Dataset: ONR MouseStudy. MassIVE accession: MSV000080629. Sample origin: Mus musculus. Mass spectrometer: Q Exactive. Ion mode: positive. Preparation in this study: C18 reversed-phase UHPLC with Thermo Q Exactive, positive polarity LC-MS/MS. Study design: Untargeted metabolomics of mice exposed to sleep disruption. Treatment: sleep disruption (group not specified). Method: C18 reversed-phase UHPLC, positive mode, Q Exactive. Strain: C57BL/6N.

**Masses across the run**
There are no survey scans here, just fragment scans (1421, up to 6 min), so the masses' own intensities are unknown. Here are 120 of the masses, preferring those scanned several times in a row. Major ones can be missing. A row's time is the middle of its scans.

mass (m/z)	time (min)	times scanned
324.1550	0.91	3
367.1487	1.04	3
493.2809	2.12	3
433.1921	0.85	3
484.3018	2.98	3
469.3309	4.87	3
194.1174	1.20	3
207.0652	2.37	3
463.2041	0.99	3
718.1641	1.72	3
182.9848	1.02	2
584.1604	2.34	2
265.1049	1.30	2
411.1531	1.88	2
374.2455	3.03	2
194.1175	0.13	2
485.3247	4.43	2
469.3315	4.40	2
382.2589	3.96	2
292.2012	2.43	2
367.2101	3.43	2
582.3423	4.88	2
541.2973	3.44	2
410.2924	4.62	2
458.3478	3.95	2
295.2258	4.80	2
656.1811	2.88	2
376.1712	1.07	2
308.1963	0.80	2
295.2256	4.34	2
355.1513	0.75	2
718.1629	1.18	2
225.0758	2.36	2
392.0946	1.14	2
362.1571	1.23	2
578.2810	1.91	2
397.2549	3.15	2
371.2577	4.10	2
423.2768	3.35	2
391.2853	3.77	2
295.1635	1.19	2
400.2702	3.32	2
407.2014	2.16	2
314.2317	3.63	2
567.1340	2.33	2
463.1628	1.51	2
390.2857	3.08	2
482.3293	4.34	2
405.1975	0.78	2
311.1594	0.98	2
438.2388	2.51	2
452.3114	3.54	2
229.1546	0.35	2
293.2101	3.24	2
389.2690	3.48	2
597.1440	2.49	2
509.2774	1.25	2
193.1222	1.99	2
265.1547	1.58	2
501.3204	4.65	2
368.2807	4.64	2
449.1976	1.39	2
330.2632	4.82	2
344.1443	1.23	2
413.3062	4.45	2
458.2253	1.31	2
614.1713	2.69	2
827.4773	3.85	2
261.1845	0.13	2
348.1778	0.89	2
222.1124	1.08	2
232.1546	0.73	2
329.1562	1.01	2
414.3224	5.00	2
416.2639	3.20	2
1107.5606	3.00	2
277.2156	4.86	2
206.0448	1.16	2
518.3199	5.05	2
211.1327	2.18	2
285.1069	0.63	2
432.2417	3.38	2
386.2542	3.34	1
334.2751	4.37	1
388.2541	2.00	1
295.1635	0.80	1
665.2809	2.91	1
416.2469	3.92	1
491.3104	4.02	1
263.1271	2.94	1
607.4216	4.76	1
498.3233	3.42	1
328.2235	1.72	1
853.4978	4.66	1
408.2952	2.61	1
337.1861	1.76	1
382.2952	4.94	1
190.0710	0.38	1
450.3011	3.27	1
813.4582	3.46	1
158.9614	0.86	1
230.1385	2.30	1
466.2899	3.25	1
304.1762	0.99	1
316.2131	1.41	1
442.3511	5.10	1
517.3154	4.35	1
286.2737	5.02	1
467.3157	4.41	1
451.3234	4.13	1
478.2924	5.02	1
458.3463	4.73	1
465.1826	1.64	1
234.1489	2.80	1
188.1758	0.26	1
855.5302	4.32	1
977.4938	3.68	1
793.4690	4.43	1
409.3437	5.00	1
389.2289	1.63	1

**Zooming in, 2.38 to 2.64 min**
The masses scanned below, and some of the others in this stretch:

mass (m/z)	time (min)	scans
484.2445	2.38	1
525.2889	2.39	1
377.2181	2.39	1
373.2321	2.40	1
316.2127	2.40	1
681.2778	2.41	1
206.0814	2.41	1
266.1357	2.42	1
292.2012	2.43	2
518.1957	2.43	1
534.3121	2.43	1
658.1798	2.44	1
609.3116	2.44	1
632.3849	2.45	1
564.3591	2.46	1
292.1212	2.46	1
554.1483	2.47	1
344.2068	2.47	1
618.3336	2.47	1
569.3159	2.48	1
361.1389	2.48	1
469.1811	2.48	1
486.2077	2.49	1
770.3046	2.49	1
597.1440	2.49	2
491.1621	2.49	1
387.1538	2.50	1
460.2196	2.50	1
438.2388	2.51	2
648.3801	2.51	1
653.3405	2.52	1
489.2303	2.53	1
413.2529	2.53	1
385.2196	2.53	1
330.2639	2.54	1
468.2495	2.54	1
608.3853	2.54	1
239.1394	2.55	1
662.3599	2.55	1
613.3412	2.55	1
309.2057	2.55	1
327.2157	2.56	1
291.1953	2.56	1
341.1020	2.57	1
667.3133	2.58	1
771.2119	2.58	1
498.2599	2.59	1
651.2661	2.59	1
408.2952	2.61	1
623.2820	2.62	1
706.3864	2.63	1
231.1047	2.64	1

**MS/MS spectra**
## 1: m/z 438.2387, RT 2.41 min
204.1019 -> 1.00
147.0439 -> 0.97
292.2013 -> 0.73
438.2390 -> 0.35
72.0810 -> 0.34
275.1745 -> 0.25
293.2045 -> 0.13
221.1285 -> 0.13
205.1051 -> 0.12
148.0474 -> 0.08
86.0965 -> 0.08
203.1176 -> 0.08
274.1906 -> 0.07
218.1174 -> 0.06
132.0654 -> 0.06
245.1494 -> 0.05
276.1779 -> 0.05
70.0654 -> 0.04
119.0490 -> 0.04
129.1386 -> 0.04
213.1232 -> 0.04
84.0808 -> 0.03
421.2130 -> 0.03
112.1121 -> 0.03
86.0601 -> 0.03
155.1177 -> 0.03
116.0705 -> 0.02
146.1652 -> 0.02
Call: Tentative: Dicoumaroyl Spermidine (C25H31N3O4, [M+H]+), C(CCNCCCNC(=O)C=Cc1ccc(O)cc1)CNC(=O)C=Cc1ccc(O)cc1, or a close isomer. Belongs to Benzenoids > Benzene and substituted derivatives.
Peak assignments:
- m/z 72.0810 C4H10N+
- m/z 119.0490 C8H7O+
- m/z 129.1386 C7H17N2+
- m/z 146.1652 C7H20N3+
- m/z 147.0439 C9H7O2+
- m/z 203.1176 C12H15N2O+
- m/z 204.1019 C12H14NO2+
- m/z 221.1285 C12H17N2O2+
- m/z 274.1906 C16H24N3O+
- m/z 275.1745 C16H23N2O2+
- m/z 292.2013 C16H26N3O2+
- m/z 421.2130 C25H29N2O4+ (NH3 lost)
- m/z 438.2390 C25H32N3O4+ (precursor)

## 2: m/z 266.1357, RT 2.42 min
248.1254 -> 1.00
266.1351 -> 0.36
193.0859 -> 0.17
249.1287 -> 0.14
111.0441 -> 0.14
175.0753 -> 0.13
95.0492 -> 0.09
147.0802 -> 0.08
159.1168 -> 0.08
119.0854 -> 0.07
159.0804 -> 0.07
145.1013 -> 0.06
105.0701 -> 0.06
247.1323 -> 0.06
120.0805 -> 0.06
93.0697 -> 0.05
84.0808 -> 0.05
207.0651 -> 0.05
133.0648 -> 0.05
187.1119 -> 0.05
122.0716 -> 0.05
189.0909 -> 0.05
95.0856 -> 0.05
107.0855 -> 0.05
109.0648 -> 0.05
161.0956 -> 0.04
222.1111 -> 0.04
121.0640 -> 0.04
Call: Likely formula C12H21NO4 ([M+Na]+, ion C12H21NNaO4+).
Peak assignments:
- m/z 84.0808 C5H10N+
- m/z 93.0697 C7H9+
- m/z 95.0492 C6H7O+
- m/z 95.0856 C7H11+
- m/z 105.0701 C8H9+
- m/z 107.0855 C8H11+
- m/z 109.0648 C7H9O+
- m/z 111.0441 C6H7O2+
- m/z 119.0854 C9H11+
- m/z 120.0805 C8H10N+
- m/z 121.0640 C8H9O+
- m/z 133.0648 C9H9O+
- m/z 145.1013 C11H13+
- m/z 147.0802 C10H11O+
- m/z 159.0804 C11H11O+
- m/z 161.0956 C11H13O+
- m/z 175.0753 C11H11O2+
- m/z 189.0909 C12H13O2+
- m/z 193.0859 C11H13O3+
- m/z 248.1254 C12H19NNaO3+ (H2O lost)
- m/z 266.1351 C12H21NNaO4+ (precursor)

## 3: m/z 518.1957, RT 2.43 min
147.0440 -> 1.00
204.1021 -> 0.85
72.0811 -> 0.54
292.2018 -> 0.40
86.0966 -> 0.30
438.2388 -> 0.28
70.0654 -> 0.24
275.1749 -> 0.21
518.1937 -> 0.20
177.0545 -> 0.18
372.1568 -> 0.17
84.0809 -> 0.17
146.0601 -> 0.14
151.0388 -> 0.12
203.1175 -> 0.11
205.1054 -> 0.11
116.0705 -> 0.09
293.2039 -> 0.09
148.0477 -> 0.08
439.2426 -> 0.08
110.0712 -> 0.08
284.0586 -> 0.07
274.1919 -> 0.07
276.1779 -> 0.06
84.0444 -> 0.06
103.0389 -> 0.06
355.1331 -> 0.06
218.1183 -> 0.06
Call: Likely formula C25H31N3O7S ([M+H]+, ion C25H32N3O7S+).
Peak assignments:
- m/z 70.0654 C4H8N+
- m/z 72.0811 C4H10N+
- m/z 84.0444 C4H6NO+
- m/z 84.0809 C5H10N+
- m/z 86.0966 C5H12N+
- m/z 103.0389 C4H7O3+
- m/z 110.0712 C5H8N3+
- m/z 116.0705 C5H10NO2+
- m/z 146.0601 C9H8NO+
- m/z 147.0440 C9H7O2+
- m/z 151.0388 C8H7O3+
- m/z 177.0545 C10H9O3+
- m/z 203.1175 C12H15N2O+
- m/z 204.1021 C12H14NO2+
- m/z 218.1183 C13H16NO2+
- m/z 274.1919 C16H24N3O+
- m/z 275.1749 C16H23N2O2+
- m/z 284.0586 C12H14NO5S+
- m/z 292.2018 C16H26N3O2+
- m/z 438.2388 C25H32N3O4+ (SO3 lost)
- m/z 518.1937 C25H32N3O7S+ (precursor)

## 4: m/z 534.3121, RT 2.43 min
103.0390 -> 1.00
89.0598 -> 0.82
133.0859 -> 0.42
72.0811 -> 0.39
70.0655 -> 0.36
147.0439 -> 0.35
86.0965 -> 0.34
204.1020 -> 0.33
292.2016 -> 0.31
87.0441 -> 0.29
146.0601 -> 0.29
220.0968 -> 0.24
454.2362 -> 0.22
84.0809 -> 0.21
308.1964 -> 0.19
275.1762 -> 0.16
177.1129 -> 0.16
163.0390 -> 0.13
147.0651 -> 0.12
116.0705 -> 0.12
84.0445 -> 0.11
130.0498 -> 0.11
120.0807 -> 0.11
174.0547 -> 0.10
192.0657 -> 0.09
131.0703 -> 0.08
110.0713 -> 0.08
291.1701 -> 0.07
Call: Tentative composition C22H48NO13+.
Peak assignments:
- m/z 87.0441 C4H7O2+
- m/z 89.0598 C4H9O2+
- m/z 103.0390 C4H7O3+
- m/z 131.0703 C6H11O3+
- m/z 133.0859 C6H13O3+
- m/z 147.0439 C9H7O2+
- m/z 163.0390 C9H7O3+
- m/z 174.0547 C10H8NO2+
- m/z 177.1129 C8H17O4+
- m/z 192.0657 C10H10NO3+
- m/z 204.1020 C12H14NO2+
- m/z 220.0968 C12H14NO3+
- m/z 292.2016 C18H28O3+•

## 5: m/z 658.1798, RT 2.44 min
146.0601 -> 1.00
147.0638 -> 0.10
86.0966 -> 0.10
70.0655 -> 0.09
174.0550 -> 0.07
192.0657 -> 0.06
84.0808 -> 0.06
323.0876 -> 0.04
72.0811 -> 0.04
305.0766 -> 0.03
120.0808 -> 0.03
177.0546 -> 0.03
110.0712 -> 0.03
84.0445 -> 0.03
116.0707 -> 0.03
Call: The ion is best explained as C19H36N3O22+.
Peak assignments:
- m/z 70.0655 C4H8N+
- m/z 84.0808 C5H10N+
- m/z 86.0966 C5H12N+
- m/z 146.0601 C9H8NO+
- m/z 174.0550 C10H8NO2+
- m/z 192.0657 C10H10NO3+

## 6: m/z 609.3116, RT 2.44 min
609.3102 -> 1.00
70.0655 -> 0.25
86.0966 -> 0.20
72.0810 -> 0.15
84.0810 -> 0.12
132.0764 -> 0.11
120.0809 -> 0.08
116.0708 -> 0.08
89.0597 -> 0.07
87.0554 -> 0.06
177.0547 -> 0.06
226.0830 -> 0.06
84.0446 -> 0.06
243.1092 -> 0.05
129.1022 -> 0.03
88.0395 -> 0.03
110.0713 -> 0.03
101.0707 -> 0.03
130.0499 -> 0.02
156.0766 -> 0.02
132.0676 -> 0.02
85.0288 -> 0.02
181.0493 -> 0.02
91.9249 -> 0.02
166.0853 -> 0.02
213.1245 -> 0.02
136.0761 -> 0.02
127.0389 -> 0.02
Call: Small ions: 156.0766 C6H10N3O2+, 136.0761 C8H10NO+, 130.0499 C5H8NO3+, 120.0809 C8H10N+, 116.0708 C5H10NO2+, 101.0707 C4H9N2O+, 89.0597 C4H9O2+, 88.0395 C3H6NO2+, 87.0554 C3H7N2O+, 86.0966 C5H12N+, 85.0288 C4H5O2+, 84.0810 C5H10N+, 84.0446 C4H6NO+, 72.0810 C4H10N+, 70.0655 C4H8N+.

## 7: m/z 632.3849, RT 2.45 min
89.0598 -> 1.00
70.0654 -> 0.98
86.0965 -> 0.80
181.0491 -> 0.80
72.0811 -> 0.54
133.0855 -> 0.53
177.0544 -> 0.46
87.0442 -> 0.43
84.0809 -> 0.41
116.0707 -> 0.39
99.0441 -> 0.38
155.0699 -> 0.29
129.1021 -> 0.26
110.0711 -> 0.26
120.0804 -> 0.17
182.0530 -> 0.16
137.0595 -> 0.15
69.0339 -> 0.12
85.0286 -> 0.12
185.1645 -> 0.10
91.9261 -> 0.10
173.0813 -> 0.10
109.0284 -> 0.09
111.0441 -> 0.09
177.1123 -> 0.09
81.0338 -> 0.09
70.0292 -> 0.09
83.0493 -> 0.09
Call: Tentative composition C28H58NO14+. The call may need more than this one scan.
Peak assignments:
- m/z 69.0339 C4H5O+
- m/z 81.0338 C5H5O+
- m/z 83.0493 C5H7O+
- m/z 85.0286 C4H5O2+
- m/z 87.0442 C4H7O2+
- m/z 89.0598 C4H9O2+
- m/z 99.0441 C5H7O2+
- m/z 109.0284 C6H5O2+
- m/z 111.0441 C6H7O2+
- m/z 133.0855 C6H13O3+
- m/z 137.0595 C8H9O2+
- m/z 155.0699 C8H11O3+
- m/z 173.0813 C8H13O4+
- m/z 177.0544 C10H9O3+
- m/z 177.1123 C8H17O4+
- m/z 181.0491 C9H9O4+

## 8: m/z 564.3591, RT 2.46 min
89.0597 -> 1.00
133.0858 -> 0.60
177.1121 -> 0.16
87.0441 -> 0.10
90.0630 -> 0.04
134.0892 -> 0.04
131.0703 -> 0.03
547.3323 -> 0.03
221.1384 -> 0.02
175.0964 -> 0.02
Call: Level 2: dodecaethylene glycol | C24H50O13 | [M+NH4]+ | OCCOCCOCCOCCOCCOCCOCCOCCOCCOCCOCCOCCO. Belongs to Organooxygen compounds.
Peak assignments:
- m/z 87.0441 C4H7O2+
- m/z 89.0597 C4H9O2+ from *CCOCCO
- m/z 131.0703 C6H11O3+
- m/z 133.0858 C6H13O3+ from *CCOCCOCCO
- m/z 175.0964 C8H15O4+
- m/z 177.1121 C8H17O4+ from *CCOCCOCCOCCO
- m/z 221.1384 C10H21O5+ from *CCOCCOCCOCCOCCO
- m/z 547.3323 C24H51O13+ (NH3 lost)

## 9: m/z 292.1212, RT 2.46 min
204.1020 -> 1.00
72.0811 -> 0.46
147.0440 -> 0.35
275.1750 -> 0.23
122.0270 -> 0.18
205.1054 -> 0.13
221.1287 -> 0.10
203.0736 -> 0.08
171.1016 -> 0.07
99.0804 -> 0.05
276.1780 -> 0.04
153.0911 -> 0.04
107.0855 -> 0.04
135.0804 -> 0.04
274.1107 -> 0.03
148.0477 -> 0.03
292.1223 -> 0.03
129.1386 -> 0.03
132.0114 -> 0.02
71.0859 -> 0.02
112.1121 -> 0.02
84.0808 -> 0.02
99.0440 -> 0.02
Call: Likely formula C12H21NO5S ([M+H]+, ion C12H22NO5S+). Likely class: Carboxylic acids and derivatives. This scan alone may not settle the call.
Peak assignments:
- m/z 72.0811 C4H10N+
- m/z 99.0804 C6H11O+
- m/z 107.0855 C8H11+
- m/z 122.0270 C3H8NO2S+
- m/z 147.0440 C9H7O2+
- m/z 153.0911 C9H13O2+
- m/z 171.1016 C9H15O3+
- m/z 203.0736 C9H15O3S+ (C3H7NO2 lost)
- m/z 204.1020 C12H14NO2+
- m/z 292.1223 C12H22NO5S+ (precursor)

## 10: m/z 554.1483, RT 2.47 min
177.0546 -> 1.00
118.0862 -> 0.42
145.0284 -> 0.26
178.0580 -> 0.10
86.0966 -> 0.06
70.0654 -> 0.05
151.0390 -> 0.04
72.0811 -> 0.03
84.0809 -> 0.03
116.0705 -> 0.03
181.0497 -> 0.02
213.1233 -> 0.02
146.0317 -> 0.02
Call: Tentative composition C24H28NO14+.
Peak assignments:
- m/z 145.0284 C9H5O2+
- m/z 177.0546 C10H9O3+

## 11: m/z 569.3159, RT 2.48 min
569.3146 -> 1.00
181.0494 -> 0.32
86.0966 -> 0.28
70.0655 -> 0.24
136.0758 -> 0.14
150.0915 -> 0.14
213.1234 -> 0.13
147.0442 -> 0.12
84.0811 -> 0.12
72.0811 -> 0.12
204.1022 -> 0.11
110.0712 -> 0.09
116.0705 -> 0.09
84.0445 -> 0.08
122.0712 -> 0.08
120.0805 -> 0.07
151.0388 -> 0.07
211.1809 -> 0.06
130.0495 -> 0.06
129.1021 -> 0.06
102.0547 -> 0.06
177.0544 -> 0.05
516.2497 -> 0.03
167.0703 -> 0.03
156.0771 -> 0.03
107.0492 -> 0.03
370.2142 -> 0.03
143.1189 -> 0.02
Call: Appears at about the same time as scan 8, and together they fit one molecule, C24H50O13, as [M+NH4]+ there and [M+Na]+ here. Going by this scan only: Small ions: 150.0915 C9H12NO+, 136.0758 C8H10NO+, 130.0495 C5H8NO3+, 120.0805 C8H10N+, 116.0705 C5H10NO2+, 110.0712 C5H8N3+, 102.0547 C4H8NO2+, 86.0966 C5H12N+, 84.0811 C5H10N+, 84.0445 C4H6NO+, 72.0811 C4H10N+, 70.0655 C4H8N+.

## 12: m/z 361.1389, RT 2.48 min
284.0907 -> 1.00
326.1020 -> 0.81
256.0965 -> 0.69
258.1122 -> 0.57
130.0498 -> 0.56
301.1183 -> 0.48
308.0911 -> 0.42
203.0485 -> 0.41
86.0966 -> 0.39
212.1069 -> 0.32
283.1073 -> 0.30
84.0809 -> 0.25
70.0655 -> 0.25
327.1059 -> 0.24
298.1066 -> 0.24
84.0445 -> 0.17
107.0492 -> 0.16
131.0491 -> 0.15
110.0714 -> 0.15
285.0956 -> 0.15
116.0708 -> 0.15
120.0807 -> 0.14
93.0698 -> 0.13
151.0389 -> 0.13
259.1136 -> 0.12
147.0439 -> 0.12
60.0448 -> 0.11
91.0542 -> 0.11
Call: Tentative composition C18H21N2O6+. This ion alone may not settle the call.
Peak assignments:
- m/z 60.0448 C2H6NO+
- m/z 70.0655 C4H8N+
- m/z 84.0445 C4H6NO+
- m/z 84.0809 C5H10N+
- m/z 86.0966 C5H12N+
- m/z 91.0542 C7H7+
- m/z 93.0698 C7H9+
- m/z 107.0492 C7H7O+
- m/z 116.0708 C5H10NO2+
- m/z 120.0807 C8H10N+
- m/z 130.0498 C5H8NO3+
- m/z 131.0491 C9H7O+
- m/z 147.0439 C9H7O2+
- m/z 151.0389 C8H7O3+
- m/z 212.1069 C14H14NO+
- m/z 256.0965 C15H14NO3+
- m/z 258.1122 C15H16NO3+
- m/z 283.1073 C16H15N2O3+ (C2H6O3 lost)
- m/z 284.0907 C16H14NO4+ (C2H7NO2 lost)
- m/z 298.1066 C17H16NO4+ (CH5NO2 lost)
- m/z 301.1183 C16H17N2O4+ (C2H4O2 lost)
- m/z 308.0911 C18H14NO4+ (2 H2O + NH3 lost)
- m/z 326.1020 C18H16NO5+ (H2O + NH3 lost)

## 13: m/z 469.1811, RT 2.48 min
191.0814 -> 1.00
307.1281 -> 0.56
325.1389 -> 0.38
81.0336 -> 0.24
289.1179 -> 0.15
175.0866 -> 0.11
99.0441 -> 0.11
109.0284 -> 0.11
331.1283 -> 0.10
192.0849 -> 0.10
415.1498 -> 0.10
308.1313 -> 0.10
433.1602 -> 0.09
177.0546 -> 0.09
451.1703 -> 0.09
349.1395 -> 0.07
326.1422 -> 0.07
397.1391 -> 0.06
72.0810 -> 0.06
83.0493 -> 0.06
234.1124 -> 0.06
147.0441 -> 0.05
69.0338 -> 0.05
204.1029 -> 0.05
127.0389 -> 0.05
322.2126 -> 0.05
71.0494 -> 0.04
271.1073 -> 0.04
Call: Tentative composition C21H29N2O10+.
Peak assignments:
- m/z 69.0338 C4H5O+
- m/z 71.0494 C4H7O+
- m/z 72.0810 C4H10N+
- m/z 81.0336 C5H5O+
- m/z 83.0493 C5H7O+
- m/z 99.0441 C5H7O2+
- m/z 109.0284 C6H5O2+
- m/z 127.0389 C6H7O3+
- m/z 147.0441 C9H7O2+
- m/z 175.0866 C10H11N2O+
- m/z 177.0546 C10H9O3+
- m/z 191.0814 C10H11N2O2+
- m/z 204.1029 C12H14NO2+
- m/z 234.1124 C13H16NO3+
- m/z 271.1073 C15H15N2O3+
- m/z 289.1179 C15H17N2O4+
- m/z 307.1281 C15H19N2O5+
- m/z 325.1389 C15H21N2O6+
- m/z 331.1283 C17H19N2O5+
- m/z 349.1395 C17H21N2O6+
- m/z 397.1391 C21H21N2O6+
- m/z 415.1498 C21H23N2O7+ (3 H2O lost)
- m/z 433.1602 C21H25N2O8+ (2 H2O lost)
- m/z 451.1703 C21H27N2O9+ (H2O lost)

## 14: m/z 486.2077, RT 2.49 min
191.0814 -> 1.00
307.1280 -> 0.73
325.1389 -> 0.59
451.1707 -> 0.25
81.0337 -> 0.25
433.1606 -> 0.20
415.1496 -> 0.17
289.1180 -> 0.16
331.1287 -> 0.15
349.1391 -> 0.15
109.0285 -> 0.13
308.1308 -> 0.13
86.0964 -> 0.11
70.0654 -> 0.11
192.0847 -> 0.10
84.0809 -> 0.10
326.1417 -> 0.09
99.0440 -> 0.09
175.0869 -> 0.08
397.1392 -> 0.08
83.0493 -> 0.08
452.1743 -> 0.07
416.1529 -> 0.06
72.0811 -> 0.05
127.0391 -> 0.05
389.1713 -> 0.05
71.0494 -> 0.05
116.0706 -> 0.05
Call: Likely formula C21H28N2O10 ([M+NH4]+, ion C21H32N3O10+).
Peak assignments:
- m/z 70.0654 C4H8N+
- m/z 71.0494 C4H7O+
- m/z 72.0811 C4H10N+
- m/z 81.0337 C5H5O+
- m/z 83.0493 C5H7O+
- m/z 84.0809 C5H10N+
- m/z 86.0964 C5H12N+
- m/z 99.0440 C5H7O2+
- m/z 109.0285 C6H5O2+
- m/z 116.0706 C5H10NO2+
- m/z 127.0391 C6H7O3+
- m/z 175.0869 C10H11N2O+
- m/z 191.0814 C10H11N2O2+
- m/z 289.1180 C15H17N2O4+
- m/z 307.1280 C15H19N2O5+
- m/z 325.1389 C15H21N2O6+
- m/z 349.1391 C17H21N2O6+
- m/z 389.1713 C20H25N2O6+
- m/z 397.1392 C21H21N2O6+
- m/z 415.1496 C21H23N2O7+
- m/z 433.1606 C21H25N2O8+ (2 H2O + NH3 lost)
- m/z 451.1707 C21H27N2O9+ (H2O + NH3 lost)

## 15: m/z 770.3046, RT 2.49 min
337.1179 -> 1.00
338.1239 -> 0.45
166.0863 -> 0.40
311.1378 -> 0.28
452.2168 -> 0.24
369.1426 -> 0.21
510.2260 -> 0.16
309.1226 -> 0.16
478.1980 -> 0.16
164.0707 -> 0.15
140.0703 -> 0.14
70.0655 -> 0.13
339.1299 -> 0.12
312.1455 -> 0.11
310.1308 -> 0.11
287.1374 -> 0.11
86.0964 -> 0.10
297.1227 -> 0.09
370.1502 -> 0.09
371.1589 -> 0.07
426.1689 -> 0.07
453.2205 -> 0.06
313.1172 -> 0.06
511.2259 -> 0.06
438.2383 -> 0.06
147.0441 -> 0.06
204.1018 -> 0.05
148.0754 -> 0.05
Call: Small ions: 86.0964 C5H12N+, 70.0655 C4H8N+.

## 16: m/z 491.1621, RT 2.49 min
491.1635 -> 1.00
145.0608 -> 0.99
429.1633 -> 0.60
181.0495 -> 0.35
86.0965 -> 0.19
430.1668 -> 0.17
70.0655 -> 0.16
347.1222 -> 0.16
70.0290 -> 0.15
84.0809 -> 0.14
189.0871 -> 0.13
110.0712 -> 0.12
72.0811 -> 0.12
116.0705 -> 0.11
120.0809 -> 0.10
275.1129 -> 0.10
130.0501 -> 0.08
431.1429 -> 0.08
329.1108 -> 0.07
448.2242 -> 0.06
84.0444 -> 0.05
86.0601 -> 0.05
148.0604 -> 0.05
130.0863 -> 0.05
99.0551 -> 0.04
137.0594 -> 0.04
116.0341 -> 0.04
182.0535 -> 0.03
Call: Appears at about the same time as scan 14, and together they fit one molecule, C21H28N2O10, as [M+NH4]+ there and [M+Na]+ here. That would make the ion C21H28N2NaO10+.
Peak assignments:
- m/z 70.0290 C3H4NO+
- m/z 70.0655 C4H8N+
- m/z 72.0811 C4H10N+
- m/z 84.0444 C4H6NO+
- m/z 84.0809 C5H10N+
- m/z 86.0601 C4H8NO+
- m/z 86.0965 C5H12N+
- m/z 99.0551 C4H7N2O+
- m/z 116.0341 C4H6NO3+
- m/z 116.0705 C5H10NO2+
- m/z 120.0809 C8H10N+
- m/z 130.0501 C5H8NO3+
- m/z 130.0863 C6H12NO2+
- m/z 137.0594 C8H9O2+
- m/z 145.0608 C5H9N2O3+
- m/z 148.0604 C5H10NO4+
- m/z 181.0495 C9H9O4+
- m/z 189.0871 C7H13N2O4+
- m/z 275.1129 C12H19O7+
- m/z 329.1108 C15H18N2NaO5+
- m/z 429.1633 C20H26N2NaO7+ (CH2O3 lost)
- m/z 431.1429 C19H24N2NaO8+ (C2H4O2 lost)
- m/z 491.1635 C21H28N2NaO10+ (precursor)

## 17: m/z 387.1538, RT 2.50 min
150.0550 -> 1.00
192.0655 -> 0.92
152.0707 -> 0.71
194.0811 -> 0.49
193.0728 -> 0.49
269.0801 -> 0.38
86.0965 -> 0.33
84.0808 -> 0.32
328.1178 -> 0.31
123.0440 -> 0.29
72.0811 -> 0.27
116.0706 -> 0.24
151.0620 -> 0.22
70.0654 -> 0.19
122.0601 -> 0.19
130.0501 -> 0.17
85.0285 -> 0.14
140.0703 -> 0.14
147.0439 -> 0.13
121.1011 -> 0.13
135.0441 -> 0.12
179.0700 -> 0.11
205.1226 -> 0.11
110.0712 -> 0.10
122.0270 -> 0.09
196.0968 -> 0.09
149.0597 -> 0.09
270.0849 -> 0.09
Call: Tentative formulas, best first: C20H23N2O6+, score 0.18. Small ions: 152.0707 C8H10NO2+, 130.0501 C5H8NO3+, 122.0601 C7H8NO+, 121.1011 C9H13+, 116.0706 C5H10NO2+, 110.0712 C5H8N3+, 86.0965 C5H12N+, 85.0285 C4H5O2+, 84.0808 C5H10N+, 72.0811 C4H10N+, 70.0654 C4H8N+.

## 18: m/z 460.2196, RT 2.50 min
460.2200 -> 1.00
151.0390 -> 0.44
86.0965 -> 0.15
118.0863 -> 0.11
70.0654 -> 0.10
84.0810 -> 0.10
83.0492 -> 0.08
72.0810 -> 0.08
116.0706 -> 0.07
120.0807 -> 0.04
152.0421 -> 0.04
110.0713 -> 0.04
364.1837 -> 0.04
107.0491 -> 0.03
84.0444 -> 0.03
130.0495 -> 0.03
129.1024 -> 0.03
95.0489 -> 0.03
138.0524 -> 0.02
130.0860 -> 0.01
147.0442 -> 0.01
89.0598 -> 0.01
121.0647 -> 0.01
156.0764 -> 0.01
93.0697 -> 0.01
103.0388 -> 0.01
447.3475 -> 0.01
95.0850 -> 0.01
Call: Appears at about the same time as scan 1, and the two masses fit one molecule, C25H31N3O4, as [M+H]+ there and [M+Na]+ here. So this ion is probably C25H31N3NaO4+.
Peak assignments:
- m/z 70.0654 C4H8N+
- m/z 72.0810 C4H10N+
- m/z 83.0492 C5H7O+
- m/z 84.0444 C4H6NO+
- m/z 84.0810 C5H10N+
- m/z 86.0965 C5H12N+
- m/z 95.0489 C6H7O+
- m/z 107.0491 C7H7O+
- m/z 110.0713 C5H8N3+
- m/z 116.0706 C5H10NO2+
- m/z 118.0863 C5H12NO2+
- m/z 120.0807 C8H10N+
- m/z 129.1024 C6H13N2O+
- m/z 130.0495 C5H8NO3+
- m/z 151.0390 C8H7O3+
- m/z 460.2200 C25H31N3NaO4+ (precursor)
Chance of each structure for C25H31N3O4 [M+Na]+:
- Dicoumaroyl Spermidine, O=C(C=Cc1ccc(O)cc1)NCCCCNCCCNC(=O)C=Cc1ccc(O)cc1 10%
- O=C1CC(c2ccc(O)cc2)NCCCN(C(=O)C=Cc2ccc(O)cc2)CCCCN1 9%
- Lunarine, O=C1CCC23C=CC(=O)NCCCCNCCCNC(=O)C=Cc4ccc(c2c4)OC3C1 6%
- not listed 75%

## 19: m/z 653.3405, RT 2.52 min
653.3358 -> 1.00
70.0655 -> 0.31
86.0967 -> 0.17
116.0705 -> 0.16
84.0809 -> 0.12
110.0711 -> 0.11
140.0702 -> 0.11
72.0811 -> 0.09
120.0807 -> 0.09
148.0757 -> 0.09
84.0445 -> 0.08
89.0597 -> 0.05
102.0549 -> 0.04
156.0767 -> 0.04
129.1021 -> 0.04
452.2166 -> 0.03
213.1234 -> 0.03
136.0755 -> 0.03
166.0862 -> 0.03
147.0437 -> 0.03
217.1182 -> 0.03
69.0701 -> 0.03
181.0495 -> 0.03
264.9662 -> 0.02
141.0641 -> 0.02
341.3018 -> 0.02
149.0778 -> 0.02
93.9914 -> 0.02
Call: Small ions: 120.0807 C8H10N+, 116.0705 C5H10NO2+, 110.0711 C5H8N3+, 102.0549 C4H8NO2+, 89.0597 C4H9O2+, 86.0967 C5H12N+, 84.0809 C5H10N+, 84.0445 C4H6NO+, 72.0811 C4H10N+, 70.0655 C4H8N+, 69.0701 C5H9+.

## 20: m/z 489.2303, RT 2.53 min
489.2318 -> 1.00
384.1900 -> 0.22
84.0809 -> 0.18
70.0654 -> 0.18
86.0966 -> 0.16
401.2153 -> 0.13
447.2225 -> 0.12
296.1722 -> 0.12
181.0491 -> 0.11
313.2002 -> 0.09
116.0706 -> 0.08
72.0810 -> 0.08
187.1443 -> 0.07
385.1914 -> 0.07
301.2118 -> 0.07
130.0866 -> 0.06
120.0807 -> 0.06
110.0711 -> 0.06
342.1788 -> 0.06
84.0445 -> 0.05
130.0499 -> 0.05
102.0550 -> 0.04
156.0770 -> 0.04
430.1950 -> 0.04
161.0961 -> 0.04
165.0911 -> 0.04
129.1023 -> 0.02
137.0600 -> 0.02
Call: Mass differences fit C6H8O6 to 313.2002. Small ions: 130.0866 C6H12NO2+, 130.0499 C5H8NO3+, 120.0807 C8H10N+, 116.0706 C5H10NO2+, 110.0711 C5H8N3+, 102.0550 C4H8NO2+, 86.0966 C5H12N+, 84.0809 C5H10N+, 84.0445 C4H6NO+, 72.0810 C4H10N+, 70.0654 C4H8N+.

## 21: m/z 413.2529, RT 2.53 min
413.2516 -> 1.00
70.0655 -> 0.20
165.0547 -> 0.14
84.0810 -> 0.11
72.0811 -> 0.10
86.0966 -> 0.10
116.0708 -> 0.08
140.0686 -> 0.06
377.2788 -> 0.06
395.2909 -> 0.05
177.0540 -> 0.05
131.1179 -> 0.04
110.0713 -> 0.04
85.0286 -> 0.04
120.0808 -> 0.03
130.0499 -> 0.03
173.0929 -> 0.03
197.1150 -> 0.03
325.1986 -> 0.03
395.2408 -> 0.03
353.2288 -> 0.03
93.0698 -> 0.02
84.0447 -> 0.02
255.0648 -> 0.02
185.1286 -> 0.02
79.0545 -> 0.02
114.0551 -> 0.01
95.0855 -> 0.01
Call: Mass differences fit H2O to 395.2408. Small ions: 130.0499 C5H8NO3+, 120.0808 C8H10N+, 116.0708 C5H10NO2+, 114.0551 C5H8NO2+, 95.0855 C7H11+, 93.0698 C7H9+, 86.0966 C5H12N+, 85.0286 C4H5O2+, 84.0810 C5H10N+, 84.0447 C4H6NO+, 79.0545 C6H7+, 72.0811 C4H10N+, 70.0655 C4H8N+.

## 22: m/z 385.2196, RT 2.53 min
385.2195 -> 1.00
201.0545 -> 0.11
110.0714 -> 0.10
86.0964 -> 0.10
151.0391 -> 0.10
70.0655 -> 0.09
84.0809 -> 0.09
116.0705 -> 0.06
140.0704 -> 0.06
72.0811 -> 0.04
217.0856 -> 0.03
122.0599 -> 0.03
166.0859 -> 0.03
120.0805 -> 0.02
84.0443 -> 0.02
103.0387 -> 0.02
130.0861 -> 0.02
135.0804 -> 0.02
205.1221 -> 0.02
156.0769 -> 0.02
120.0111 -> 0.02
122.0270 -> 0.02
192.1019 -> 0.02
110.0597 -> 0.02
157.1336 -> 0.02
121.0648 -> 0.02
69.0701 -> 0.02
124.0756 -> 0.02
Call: Small ions: 157.1336 C8H17N2O+, 120.0805 C8H10N+, 116.0705 C5H10NO2+, 103.0387 C4H7O3+, 86.0964 C5H12N+, 84.0809 C5H10N+, 84.0443 C4H6NO+, 72.0811 C4H10N+, 70.0655 C4H8N+, 69.0701 C5H9+.

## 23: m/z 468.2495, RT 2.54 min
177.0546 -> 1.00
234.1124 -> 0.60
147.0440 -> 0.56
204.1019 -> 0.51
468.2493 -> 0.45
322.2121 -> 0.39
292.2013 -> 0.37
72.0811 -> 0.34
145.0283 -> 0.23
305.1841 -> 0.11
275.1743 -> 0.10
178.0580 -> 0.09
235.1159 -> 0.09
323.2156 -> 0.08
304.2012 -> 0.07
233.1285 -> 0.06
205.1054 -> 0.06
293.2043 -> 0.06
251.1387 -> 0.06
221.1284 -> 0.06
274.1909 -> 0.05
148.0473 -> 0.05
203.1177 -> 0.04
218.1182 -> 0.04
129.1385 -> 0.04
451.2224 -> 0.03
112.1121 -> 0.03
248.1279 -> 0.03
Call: [M+H]+ of C26H33N3O5; a weak lead is COc1cc(C=CC(=O)NCCCCN(CCCN)C(=O)C=Cc2ccc(O)cc2)ccc1O or something close to it. Likely class: Cinnamic acids and derivatives.
Peak assignments:
- m/z 72.0811 C4H10N+
- m/z 145.0283 C9H5O2+
- m/z 147.0440 C9H7O2+
- m/z 177.0546 C10H9O3+
- m/z 203.1177 C12H15N2O+
- m/z 204.1019 C12H14NO2+
- m/z 221.1284 C12H17N2O2+
- m/z 233.1285 C13H17N2O2+
- m/z 234.1124 C13H16NO3+
- m/z 251.1387 C13H19N2O3+
- m/z 274.1909 C16H24N3O+
- m/z 275.1743 C16H23N2O2+
- m/z 292.2013 C16H26N3O2+
- m/z 304.2012 C17H26N3O2+
- m/z 305.1841 C17H25N2O3+
- m/z 322.2121 C17H28N3O3+
- m/z 468.2493 C26H34N3O5+ (precursor)
Chance of each structure for C26H33N3O5 [M+H]+:
- COc1cc(C=CC(=O)NCCCCN(CCCN)C(=O)C=Cc2ccc(O)cc2)ccc1O 12%
- COc1cc(C=CC(=O)NCCCCNCCCNC(=O)C=Cc2ccc(O)cc2)ccc1O 11%
- COc1cc(C=CC(=O)N(CCCCN)CCCNC(=O)C=Cc2ccc(O)cc2)ccc1O 10%
- COc1cc(C=CC(=O)NCCCNCCCCNC(=O)C=Cc2ccc(O)cc2)ccc1O 5%
- not listed 62%

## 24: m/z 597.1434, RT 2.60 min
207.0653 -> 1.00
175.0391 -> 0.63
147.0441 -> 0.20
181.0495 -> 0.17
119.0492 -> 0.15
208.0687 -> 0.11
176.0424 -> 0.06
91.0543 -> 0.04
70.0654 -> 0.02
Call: Tentative composition C26H29O16+. Likely class: Organooxygen compounds.
Peak assignments:
- m/z 119.0492 C8H7O+
- m/z 147.0441 C9H7O2+
- m/z 175.0391 C10H7O3+
- m/z 181.0495 C9H9O4+
- m/z 207.0653 C11H11O4+

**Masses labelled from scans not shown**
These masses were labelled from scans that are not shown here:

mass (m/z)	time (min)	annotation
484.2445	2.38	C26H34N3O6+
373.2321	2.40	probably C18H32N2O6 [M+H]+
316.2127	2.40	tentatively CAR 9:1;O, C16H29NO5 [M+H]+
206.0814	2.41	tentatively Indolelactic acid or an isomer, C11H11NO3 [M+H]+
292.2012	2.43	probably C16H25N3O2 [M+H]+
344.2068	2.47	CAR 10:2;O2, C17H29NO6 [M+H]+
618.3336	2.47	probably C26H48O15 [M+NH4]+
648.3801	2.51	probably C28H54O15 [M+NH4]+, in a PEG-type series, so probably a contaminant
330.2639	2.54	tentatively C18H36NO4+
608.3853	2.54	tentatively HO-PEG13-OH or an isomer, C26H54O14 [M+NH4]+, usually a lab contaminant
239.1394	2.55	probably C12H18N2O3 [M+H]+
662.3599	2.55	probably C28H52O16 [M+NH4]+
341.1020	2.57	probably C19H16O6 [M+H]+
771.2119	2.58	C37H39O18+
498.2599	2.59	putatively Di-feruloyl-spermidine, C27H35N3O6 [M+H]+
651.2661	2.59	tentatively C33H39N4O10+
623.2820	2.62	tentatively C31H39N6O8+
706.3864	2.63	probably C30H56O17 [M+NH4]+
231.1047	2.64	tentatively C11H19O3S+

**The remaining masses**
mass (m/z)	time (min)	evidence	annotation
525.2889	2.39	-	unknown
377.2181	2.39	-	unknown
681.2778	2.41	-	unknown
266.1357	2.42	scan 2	probably C12H21NO4 [M+Na]+
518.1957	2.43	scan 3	probably C25H31N3O7S [M+H]+
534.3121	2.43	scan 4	tentatively C22H48NO13+
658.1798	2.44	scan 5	C19H36N3O22+
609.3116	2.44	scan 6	unknown
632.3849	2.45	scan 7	tentatively C28H58NO14+
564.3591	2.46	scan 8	putatively dodecaethylene glycol, C24H50O13 [M+NH4]+, usually a lab contaminant
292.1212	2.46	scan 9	probably C12H21NO5S [M+H]+
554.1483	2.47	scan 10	tentatively C24H28NO14+
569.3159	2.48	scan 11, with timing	probably [M+Na]+ of the molecule that gives 564.3591 (putatively dodecaethylene glycol), usually a lab contaminant
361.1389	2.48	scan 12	tentatively C18H21N2O6+
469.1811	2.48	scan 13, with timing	probably [M+H]+ of the molecule that gives 486.2077 (C21H28N2O10)
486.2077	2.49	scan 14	probably C21H28N2O10 [M+NH4]+
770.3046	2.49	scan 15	unknown
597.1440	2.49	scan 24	tentatively C26H29O16+
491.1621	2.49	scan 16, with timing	probably [M+Na]+ of the molecule that gives 486.2077 (C21H28N2O10)
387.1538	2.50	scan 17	unknown
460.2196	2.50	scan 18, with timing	probably [M+Na]+ of the molecule that gives 438.2388 (tentatively Dicoumaroyl Spermidine or an isomer)
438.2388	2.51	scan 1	tentatively Dicoumaroyl Spermidine or an isomer, C25H31N3O4 [M+H]+
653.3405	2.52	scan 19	unknown
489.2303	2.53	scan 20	unknown
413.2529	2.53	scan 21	unknown
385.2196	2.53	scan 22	unknown
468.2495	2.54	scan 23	tentatively COc1cc(C=CC(=O)NCCCCN(CCCN)C(=O)C=Cc2ccc(O)cc2)ccc1O or an isomer, C26H33N3O5 [M+H]+
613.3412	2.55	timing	probably [M+Na]+ of the molecule that gives 608.3853 (tentatively HO-PEG13-OH or an isomer), usually a lab contaminant
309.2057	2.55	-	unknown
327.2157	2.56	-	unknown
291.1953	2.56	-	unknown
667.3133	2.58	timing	probably [M+Na]+ of the molecule that gives 662.3599 (C28H52O16)
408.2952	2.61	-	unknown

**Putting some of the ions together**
- At 2.46 min, 2 masses probably come from one molecule, putatively dodecaethylene glycol (C24H50O13), usually a lab contaminant: 564.3591 [M+NH4]+ and 569.3159 [M+Na]+.
- At 2.49 min, 3 masses probably come from one molecule, C21H28N2O10: 486.2077 [M+NH4]+, 469.1811 [M+H]+ and 491.1621 [M+Na]+.
- At 2.51 min, 2 masses probably come from one molecule, tentatively Dicoumaroyl Spermidine or an isomer (C25H31N3O4): 438.2388 [M+H]+ and 460.2196 [M+Na]+.
- At 2.54 min, 2 masses probably come from one molecule, tentatively HO-PEG13-OH or an isomer (C26H54O14), usually a lab contaminant: 608.3853 [M+NH4]+ and 613.3412 [M+Na]+.
- At 2.55 min, 2 masses probably come from one molecule, C28H52O16: 662.3599 [M+NH4]+ and 667.3133 [M+Na]+.